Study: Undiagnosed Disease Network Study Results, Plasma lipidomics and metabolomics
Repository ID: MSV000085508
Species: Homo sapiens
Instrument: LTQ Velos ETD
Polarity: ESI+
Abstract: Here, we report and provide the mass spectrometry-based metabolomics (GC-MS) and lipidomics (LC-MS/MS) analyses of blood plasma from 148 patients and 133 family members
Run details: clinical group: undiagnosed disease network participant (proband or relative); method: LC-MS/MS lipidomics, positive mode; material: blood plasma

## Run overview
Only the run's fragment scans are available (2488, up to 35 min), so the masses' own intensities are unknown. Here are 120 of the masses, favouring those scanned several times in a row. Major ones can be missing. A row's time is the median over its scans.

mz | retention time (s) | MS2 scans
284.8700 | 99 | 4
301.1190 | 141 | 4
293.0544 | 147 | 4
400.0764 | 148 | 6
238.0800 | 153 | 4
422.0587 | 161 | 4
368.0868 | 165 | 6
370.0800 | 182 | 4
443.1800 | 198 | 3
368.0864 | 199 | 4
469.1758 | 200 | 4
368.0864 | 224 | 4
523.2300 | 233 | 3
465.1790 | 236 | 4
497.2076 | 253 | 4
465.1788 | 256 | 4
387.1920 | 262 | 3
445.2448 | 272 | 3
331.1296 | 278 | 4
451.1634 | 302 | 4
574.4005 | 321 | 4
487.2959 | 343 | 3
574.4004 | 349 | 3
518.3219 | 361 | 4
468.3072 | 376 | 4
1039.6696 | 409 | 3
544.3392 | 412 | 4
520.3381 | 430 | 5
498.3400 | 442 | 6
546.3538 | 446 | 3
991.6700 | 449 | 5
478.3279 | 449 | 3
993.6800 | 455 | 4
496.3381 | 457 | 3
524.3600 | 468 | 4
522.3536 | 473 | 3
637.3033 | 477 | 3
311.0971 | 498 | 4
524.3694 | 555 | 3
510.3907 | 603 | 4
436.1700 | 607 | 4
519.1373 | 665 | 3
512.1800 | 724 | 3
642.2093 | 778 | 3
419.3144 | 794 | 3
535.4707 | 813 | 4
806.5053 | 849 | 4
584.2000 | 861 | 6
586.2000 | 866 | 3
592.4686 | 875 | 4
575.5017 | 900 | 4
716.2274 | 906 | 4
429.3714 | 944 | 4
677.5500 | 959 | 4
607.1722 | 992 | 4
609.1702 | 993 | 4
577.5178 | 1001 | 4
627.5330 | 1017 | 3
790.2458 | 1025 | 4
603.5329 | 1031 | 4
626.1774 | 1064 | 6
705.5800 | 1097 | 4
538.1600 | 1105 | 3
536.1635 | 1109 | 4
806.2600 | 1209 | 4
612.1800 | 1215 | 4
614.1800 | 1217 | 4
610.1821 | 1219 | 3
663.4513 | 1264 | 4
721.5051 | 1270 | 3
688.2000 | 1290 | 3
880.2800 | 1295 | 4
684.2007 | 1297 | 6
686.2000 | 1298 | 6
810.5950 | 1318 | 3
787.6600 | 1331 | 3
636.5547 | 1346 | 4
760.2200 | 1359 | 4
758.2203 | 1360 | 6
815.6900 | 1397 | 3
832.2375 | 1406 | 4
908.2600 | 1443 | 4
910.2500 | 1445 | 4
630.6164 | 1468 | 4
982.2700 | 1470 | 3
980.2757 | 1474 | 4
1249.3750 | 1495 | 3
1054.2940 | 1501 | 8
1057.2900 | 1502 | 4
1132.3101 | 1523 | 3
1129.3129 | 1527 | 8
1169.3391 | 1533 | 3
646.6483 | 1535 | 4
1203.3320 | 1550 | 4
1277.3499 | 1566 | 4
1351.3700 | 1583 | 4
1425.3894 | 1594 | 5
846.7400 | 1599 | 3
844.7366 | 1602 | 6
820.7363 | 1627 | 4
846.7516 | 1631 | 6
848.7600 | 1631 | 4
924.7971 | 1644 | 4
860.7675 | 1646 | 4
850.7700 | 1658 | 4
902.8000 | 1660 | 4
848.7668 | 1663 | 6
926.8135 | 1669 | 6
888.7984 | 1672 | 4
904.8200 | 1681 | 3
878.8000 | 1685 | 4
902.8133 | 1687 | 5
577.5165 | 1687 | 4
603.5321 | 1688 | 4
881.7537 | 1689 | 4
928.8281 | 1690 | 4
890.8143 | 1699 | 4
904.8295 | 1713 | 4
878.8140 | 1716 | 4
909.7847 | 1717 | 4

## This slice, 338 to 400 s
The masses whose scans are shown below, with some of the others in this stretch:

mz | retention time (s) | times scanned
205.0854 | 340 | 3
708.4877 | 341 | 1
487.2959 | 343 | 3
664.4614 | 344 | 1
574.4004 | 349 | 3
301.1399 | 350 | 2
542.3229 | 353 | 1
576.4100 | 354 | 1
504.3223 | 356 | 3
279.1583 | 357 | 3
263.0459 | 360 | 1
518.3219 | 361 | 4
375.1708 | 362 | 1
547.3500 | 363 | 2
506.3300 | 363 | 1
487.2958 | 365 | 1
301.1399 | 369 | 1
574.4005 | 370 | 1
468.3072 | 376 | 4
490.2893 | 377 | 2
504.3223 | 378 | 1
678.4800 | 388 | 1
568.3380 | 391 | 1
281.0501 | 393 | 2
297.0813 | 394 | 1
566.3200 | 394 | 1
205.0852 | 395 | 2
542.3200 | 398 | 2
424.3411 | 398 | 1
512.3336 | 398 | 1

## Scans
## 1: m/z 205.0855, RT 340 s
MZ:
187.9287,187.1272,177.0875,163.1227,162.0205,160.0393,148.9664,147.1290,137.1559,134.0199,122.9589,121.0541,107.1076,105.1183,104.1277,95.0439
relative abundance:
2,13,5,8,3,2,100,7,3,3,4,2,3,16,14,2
Tentative composition C12H13O3+. This scan alone may not settle the call. Much of the strong signal is not assigned to this ion.

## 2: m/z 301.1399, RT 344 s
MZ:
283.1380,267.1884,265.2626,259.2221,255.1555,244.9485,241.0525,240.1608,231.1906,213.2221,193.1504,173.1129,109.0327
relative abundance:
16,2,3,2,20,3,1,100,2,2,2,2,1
Composition C16H22NaO4+; not identified further. This ion alone may not settle the call. Much of the strong signal is not assigned to this ion.

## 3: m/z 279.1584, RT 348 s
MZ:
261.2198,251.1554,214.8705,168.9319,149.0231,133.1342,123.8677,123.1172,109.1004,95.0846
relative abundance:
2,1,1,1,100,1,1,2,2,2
Tentatively Dibutyl phthalate, CCCCOC(=O)c1ccccc1C(=O)OCCCC or a related isomer (C16H22O4, [M+H]+).
Annotated peaks: m/z 149.0231 C8H5O3+

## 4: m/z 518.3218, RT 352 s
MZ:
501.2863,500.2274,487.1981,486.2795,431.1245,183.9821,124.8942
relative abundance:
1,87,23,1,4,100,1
Composition C26H49NO7P+; not identified further. This scan alone may not settle the call. Much of the strong signal is not assigned to this ion.

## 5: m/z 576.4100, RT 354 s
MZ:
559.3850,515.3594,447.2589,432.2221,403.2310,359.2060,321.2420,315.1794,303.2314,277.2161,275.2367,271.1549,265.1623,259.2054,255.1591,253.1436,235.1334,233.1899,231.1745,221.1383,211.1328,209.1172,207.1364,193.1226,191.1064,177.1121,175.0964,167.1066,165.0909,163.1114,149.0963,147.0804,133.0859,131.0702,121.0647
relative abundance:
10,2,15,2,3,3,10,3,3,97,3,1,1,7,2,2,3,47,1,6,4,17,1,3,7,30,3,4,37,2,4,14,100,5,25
Tentatively Anapoe-X-114, CC(C)(C)CC(C)(C)c1ccc(OCCOCCOCCOCCOCCOCCOCCOCCO)cc1 (C30H54O9, [M+NH4]+).
Annotated peaks: m/z 559.3850 C30H55O9+; m/z 447.2589 C22H39O9+; m/z 277.2161 C18H29O2+; m/z 259.2054 C18H27O+; m/z 233.1899 C16H25O+; m/z 221.1383 C10H21O5+; m/z 209.1172 C12H17O3+; m/z 191.1064 C12H15O2+; m/z 177.1121 C8H17O4+; m/z 165.0909 C10H13O2+; m/z 149.0963 C10H13O+; m/z 147.0804 C10H11O+; m/z 133.0859 C6H13O3+; m/z 131.0702 C6H11O3+; m/z 121.0647 C8H9O+
Structure candidates for C30H54O9 [M+NH4]+, most likely first: 61% Anapoe-X-114, CC(C)(C)CC(C)(C)c1ccc(OCCOCCOCCOCCOCCOCCOCCOCCO)cc1; 39% none of these

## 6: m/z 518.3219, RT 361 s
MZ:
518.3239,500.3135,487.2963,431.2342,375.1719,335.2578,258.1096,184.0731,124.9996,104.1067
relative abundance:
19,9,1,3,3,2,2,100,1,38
lysophosphatidylcholine; LPC 18:3; C26H48NO7P; [M+H]+. Double-bond position and branching are not determined.
Annotated peaks: m/z 518.3239 C26H49NO7P+ precursor; m/z 500.3135 C26H47NO6P+; m/z 184.0731 C5H15NO4P+; m/z 104.1067 C5H14NO+

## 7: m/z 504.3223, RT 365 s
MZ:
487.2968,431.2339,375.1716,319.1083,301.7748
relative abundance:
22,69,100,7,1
Tentative composition C29H47NO4P+.
Annotated peaks: m/z 487.2968 C29H44O4P+; m/z 431.2339 C25H36O4P+; m/z 375.1716 C21H28O4P+; m/z 319.1083 C17H20O4P+
Structure candidates for C29H43O4P [M+NH4]+, most likely first: 47% CC(C)(C)c1cc2c(c(C(C)(C)C)c1)OP(=O)(O)Oc1c(cc(C(C)(C)C)cc1C(C)(C)C)C2; 53% none of these

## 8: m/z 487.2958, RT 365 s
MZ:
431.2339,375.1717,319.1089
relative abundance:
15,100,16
Tentatively CC(C)(C)c1cc2c(c(C(C)(C)C)c1)OP(=O)(O)Oc1c(cc(C(C)(C)C)cc1C(C)(C)C)C2 (C29H43O4P, [M+H]+).
Annotated peaks: m/z 431.2339 C25H36O4P+; m/z 375.1717 C21H28O4P+; m/z 319.1089 C17H20O4P+
Structure candidates for C29H43O4P [M+H]+, most likely first: 53% CC(C)(C)c1cc2c(c(C(C)(C)C)c1)OP(=O)(O)Oc1c(cc(C(C)(C)C)cc1C(C)(C)C)C2; 4% CC(C)(C)c1ccc2c(C(C)(C)C)c1Cc1c(C(C)(C)C)ccc(c1C(C)(C)C)OP(=O)(O)O2; 4% COP1(=O)Oc2c(cc(C(C)(C)C)cc2C(C)(C)C)-c2cc(C(C)(C)C)cc(C(C)(C)C)c2O1; 4% CC(C)(C)c1cc2c(c(C(C)(C)C)c1)Cc1c(cc(C(C)(C)C)cc1C(C)(C)C)OP(=O)(O)O2; 35% none of these

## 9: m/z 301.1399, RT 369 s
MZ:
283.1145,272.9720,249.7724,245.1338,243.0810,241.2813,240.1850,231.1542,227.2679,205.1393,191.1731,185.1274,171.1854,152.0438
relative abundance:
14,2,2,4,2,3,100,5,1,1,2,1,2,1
Composition C16H22NaO4+; not identified further. This ion alone may not settle the call.

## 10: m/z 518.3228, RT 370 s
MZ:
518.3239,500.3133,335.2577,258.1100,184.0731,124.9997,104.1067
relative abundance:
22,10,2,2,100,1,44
Lipid: LPC 18:3 (C26H48NO7P, [M+H]+).
Annotated peaks: m/z 518.3239 C26H49NO7P+ precursor; m/z 500.3133 C26H47NO6P+; m/z 184.0731 C5H15NO4P+; m/z 104.1067 C5H14NO+

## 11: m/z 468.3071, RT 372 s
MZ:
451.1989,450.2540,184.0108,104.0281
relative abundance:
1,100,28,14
Composition C22H47NO7P+; not identified further. This scan alone may not settle the call. Much of the strong signal is not assigned to this ion.

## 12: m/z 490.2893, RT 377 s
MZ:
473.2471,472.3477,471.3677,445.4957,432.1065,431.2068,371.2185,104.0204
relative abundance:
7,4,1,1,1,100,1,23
Composition C22H46NNaO7P+; not identified further. This scan alone may not settle the call.

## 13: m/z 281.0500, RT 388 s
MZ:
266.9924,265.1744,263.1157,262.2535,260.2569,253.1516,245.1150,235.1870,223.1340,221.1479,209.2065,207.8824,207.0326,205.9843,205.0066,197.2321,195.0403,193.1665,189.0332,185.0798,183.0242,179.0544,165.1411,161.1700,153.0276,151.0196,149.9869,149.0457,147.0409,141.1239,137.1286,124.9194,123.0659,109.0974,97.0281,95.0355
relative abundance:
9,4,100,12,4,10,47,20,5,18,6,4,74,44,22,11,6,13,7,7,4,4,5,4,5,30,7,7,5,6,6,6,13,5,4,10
Fragments with one fitting formula: 149.0457 C6H5N4O+, 123.0659 C5H7N4+, 95.0355 C3H3N4+. No formula scored well. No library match.

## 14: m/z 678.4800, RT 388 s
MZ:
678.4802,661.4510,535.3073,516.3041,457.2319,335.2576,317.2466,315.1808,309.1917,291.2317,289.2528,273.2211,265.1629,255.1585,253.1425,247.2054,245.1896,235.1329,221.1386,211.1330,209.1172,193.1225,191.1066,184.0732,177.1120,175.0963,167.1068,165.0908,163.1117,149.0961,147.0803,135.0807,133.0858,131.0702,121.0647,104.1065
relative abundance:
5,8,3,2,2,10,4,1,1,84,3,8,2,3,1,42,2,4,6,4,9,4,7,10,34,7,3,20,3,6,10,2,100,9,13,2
Tentatively CCCCCCCCCc1ccc(OCCOCCOCCOCCOCCOCCOCCOCCOCCOCCO)cc1 or a related isomer (C35H64O11, [M+NH4]+).
Annotated peaks: m/z 678.4802 C35H68NO11+ precursor; m/z 661.4510 C35H65O11+; m/z 335.2576 C21H35O3+; m/z 291.2317 C19H31O2+; m/z 273.2211 C19H29O+; m/z 247.2054 C17H27O+; m/z 221.1386 C10H21O5+; m/z 211.1330 C12H19O3+; m/z 209.1172 C12H17O3+; m/z 193.1225 C12H17O2+; m/z 191.1066 C12H15O2+; m/z 177.1120 C8H17O4+; m/z 175.0963 C8H15O4+; m/z 165.0908 C10H13O2+; m/z 149.0961 C10H13O+; m/z 147.0803 C10H11O+; m/z 133.0858 C6H13O3+; m/z 131.0702 C6H11O3+; m/z 121.0647 C8H9O+
Structure candidates for C35H64O11 [M+NH4]+, most likely first: 34% CCCCCCCCCc1ccc(OCCOCCOCCOCCOCCOCCOCCOCCOCCOCCO)cc1; 6% CC(C)CC(C)CC(C)c1ccc(OCCOCCOCCOCCOCCOCCOCCOCCOCCOCCO)cc1; 6% CCC(C)CCC(CC)c1ccc(OCCOCCOCCOCCOCCOCCOCCOCCOCCOCCO)cc1; 4% CCCCCCC(C)(C)c1ccc(OCCOCCOCCOCCOCCOCCOCCOCCOCCOCCO)cc1; 3% CC(C)CCCCCCc1ccc(OCCOCCOCCOCCOCCOCCOCCOCCOCCOCCO)cc1; 47% none of these

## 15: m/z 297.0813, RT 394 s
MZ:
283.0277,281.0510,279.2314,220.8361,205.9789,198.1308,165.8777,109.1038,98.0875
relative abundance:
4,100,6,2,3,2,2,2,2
Tentatively Fluzinamide, CNC(=O)N1CC(Oc2cccc(C(F)(F)F)c2)C1 (C12H13F3N2O2, [M+Na]+).
Annotated peaks: m/z 281.0510 C11H9F3N2NaO2+
Structure candidates for C12H13F3N2O2 [M+Na]+, most likely first: 62% Fluzinamide, CNC(=O)N1CC(Oc2cccc(C(F)(F)F)c2)C1; 38% none of these

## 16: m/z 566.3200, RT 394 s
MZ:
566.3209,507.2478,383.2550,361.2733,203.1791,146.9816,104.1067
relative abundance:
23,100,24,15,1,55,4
Probably LPC 20:4, C28H50NO7P, as [M+Na]+.
Annotated peaks: m/z 566.3209 C28H50NNaO7P+ precursor; m/z 507.2478 C25H41NaO7P+; m/z 361.2733 C23H37O3+; m/z 146.9816 C2H5NaO4P+

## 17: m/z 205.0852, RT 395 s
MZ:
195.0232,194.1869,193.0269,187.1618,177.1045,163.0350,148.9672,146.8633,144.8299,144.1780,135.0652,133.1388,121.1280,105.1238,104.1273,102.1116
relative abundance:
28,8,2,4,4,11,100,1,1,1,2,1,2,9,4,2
Tentative composition C12H13O3+. This scan alone may not settle the call. Much of the strong signal is not assigned to this ion.

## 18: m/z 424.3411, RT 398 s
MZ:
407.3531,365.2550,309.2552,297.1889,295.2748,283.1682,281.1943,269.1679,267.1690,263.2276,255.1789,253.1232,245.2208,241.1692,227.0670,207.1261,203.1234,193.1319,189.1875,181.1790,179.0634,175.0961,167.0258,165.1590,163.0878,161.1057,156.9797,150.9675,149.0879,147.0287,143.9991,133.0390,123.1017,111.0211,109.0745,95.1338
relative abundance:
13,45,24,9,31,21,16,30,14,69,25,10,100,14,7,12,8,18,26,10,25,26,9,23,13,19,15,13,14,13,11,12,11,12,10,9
Tentative composition C25H46NO4+. This scan alone may not settle the call.

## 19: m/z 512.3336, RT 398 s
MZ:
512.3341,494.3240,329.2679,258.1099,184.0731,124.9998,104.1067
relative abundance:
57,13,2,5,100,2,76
A weak lead: LPC 16:0;O, C24H50NO8P, [M+H]+.
Annotated peaks: m/z 512.3341 C24H51NO8P+ precursor; m/z 494.3240 C24H49NO7P+; m/z 258.1099 C8H21NO6P+; m/z 184.0731 C5H15NO4P+; m/z 104.1067 C5H14NO+

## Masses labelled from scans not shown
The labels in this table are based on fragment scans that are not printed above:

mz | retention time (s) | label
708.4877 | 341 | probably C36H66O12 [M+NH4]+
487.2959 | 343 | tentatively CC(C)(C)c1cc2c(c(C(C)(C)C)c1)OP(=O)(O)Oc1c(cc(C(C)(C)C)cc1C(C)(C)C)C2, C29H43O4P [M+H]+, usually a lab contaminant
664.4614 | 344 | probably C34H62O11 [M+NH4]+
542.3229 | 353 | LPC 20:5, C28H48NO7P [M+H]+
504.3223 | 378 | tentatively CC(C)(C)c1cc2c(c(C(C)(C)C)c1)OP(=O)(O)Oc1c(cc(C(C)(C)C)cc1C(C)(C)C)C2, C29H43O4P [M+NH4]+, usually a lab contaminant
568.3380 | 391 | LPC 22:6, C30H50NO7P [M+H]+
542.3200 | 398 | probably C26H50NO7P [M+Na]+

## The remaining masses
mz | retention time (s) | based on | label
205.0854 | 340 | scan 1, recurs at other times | tentatively C12H13O3+ (the spectrum may be mixed) (perhaps background, or a peak's tail)
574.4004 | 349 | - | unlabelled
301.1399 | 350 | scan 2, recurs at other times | probably C16H22NaO4+ (the spectrum may be mixed) (perhaps background, or a peak's tail)
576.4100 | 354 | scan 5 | tentatively Anapoe-X-114, C30H54O9 [M+NH4]+, usually a lab contaminant
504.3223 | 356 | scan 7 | tentatively C29H47NO4P+
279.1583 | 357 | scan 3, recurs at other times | tentatively Dibutyl phthalate or an isomer, C16H22O4 [M+H]+, usually a lab contaminant (perhaps background, or a peak's tail)
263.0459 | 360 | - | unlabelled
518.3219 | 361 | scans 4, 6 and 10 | LPC 18:3, C26H48NO7P [M+H]+
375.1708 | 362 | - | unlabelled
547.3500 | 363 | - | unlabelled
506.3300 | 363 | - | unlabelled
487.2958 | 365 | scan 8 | tentatively CC(C)(C)c1cc2c(c(C(C)(C)C)c1)OP(=O)(O)Oc1c(cc(C(C)(C)C)cc1C(C)(C)C)C2, C29H43O4P [M+H]+, usually a lab contaminant
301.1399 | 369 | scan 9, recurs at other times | probably C16H22NaO4+ (perhaps background, or a peak's tail)
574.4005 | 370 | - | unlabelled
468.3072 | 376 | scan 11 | probably C22H47NO7P+ (the spectrum may be mixed)
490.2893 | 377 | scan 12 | probably C22H46NNaO7P+
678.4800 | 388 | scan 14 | tentatively CCCCCCCCCc1ccc(OCCOCCOCCOCCOCCOCCOCCOCCOCCOCCO)cc1 or an isomer, C35H64O11 [M+NH4]+, usually a lab contaminant
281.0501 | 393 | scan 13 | unlabelled
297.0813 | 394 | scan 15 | tentatively Fluzinamide, C12H13F3N2O2 [M+Na]+
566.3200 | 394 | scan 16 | likely LPC 20:4, C28H50NO7P [M+Na]+
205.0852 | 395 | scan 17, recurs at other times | tentatively C12H13O3+ (the spectrum may be mixed) (perhaps background, or a peak's tail)
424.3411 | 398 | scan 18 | tentatively C25H46NO4+
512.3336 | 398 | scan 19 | tentatively LPC 16:0;O, C24H50NO8P [M+H]+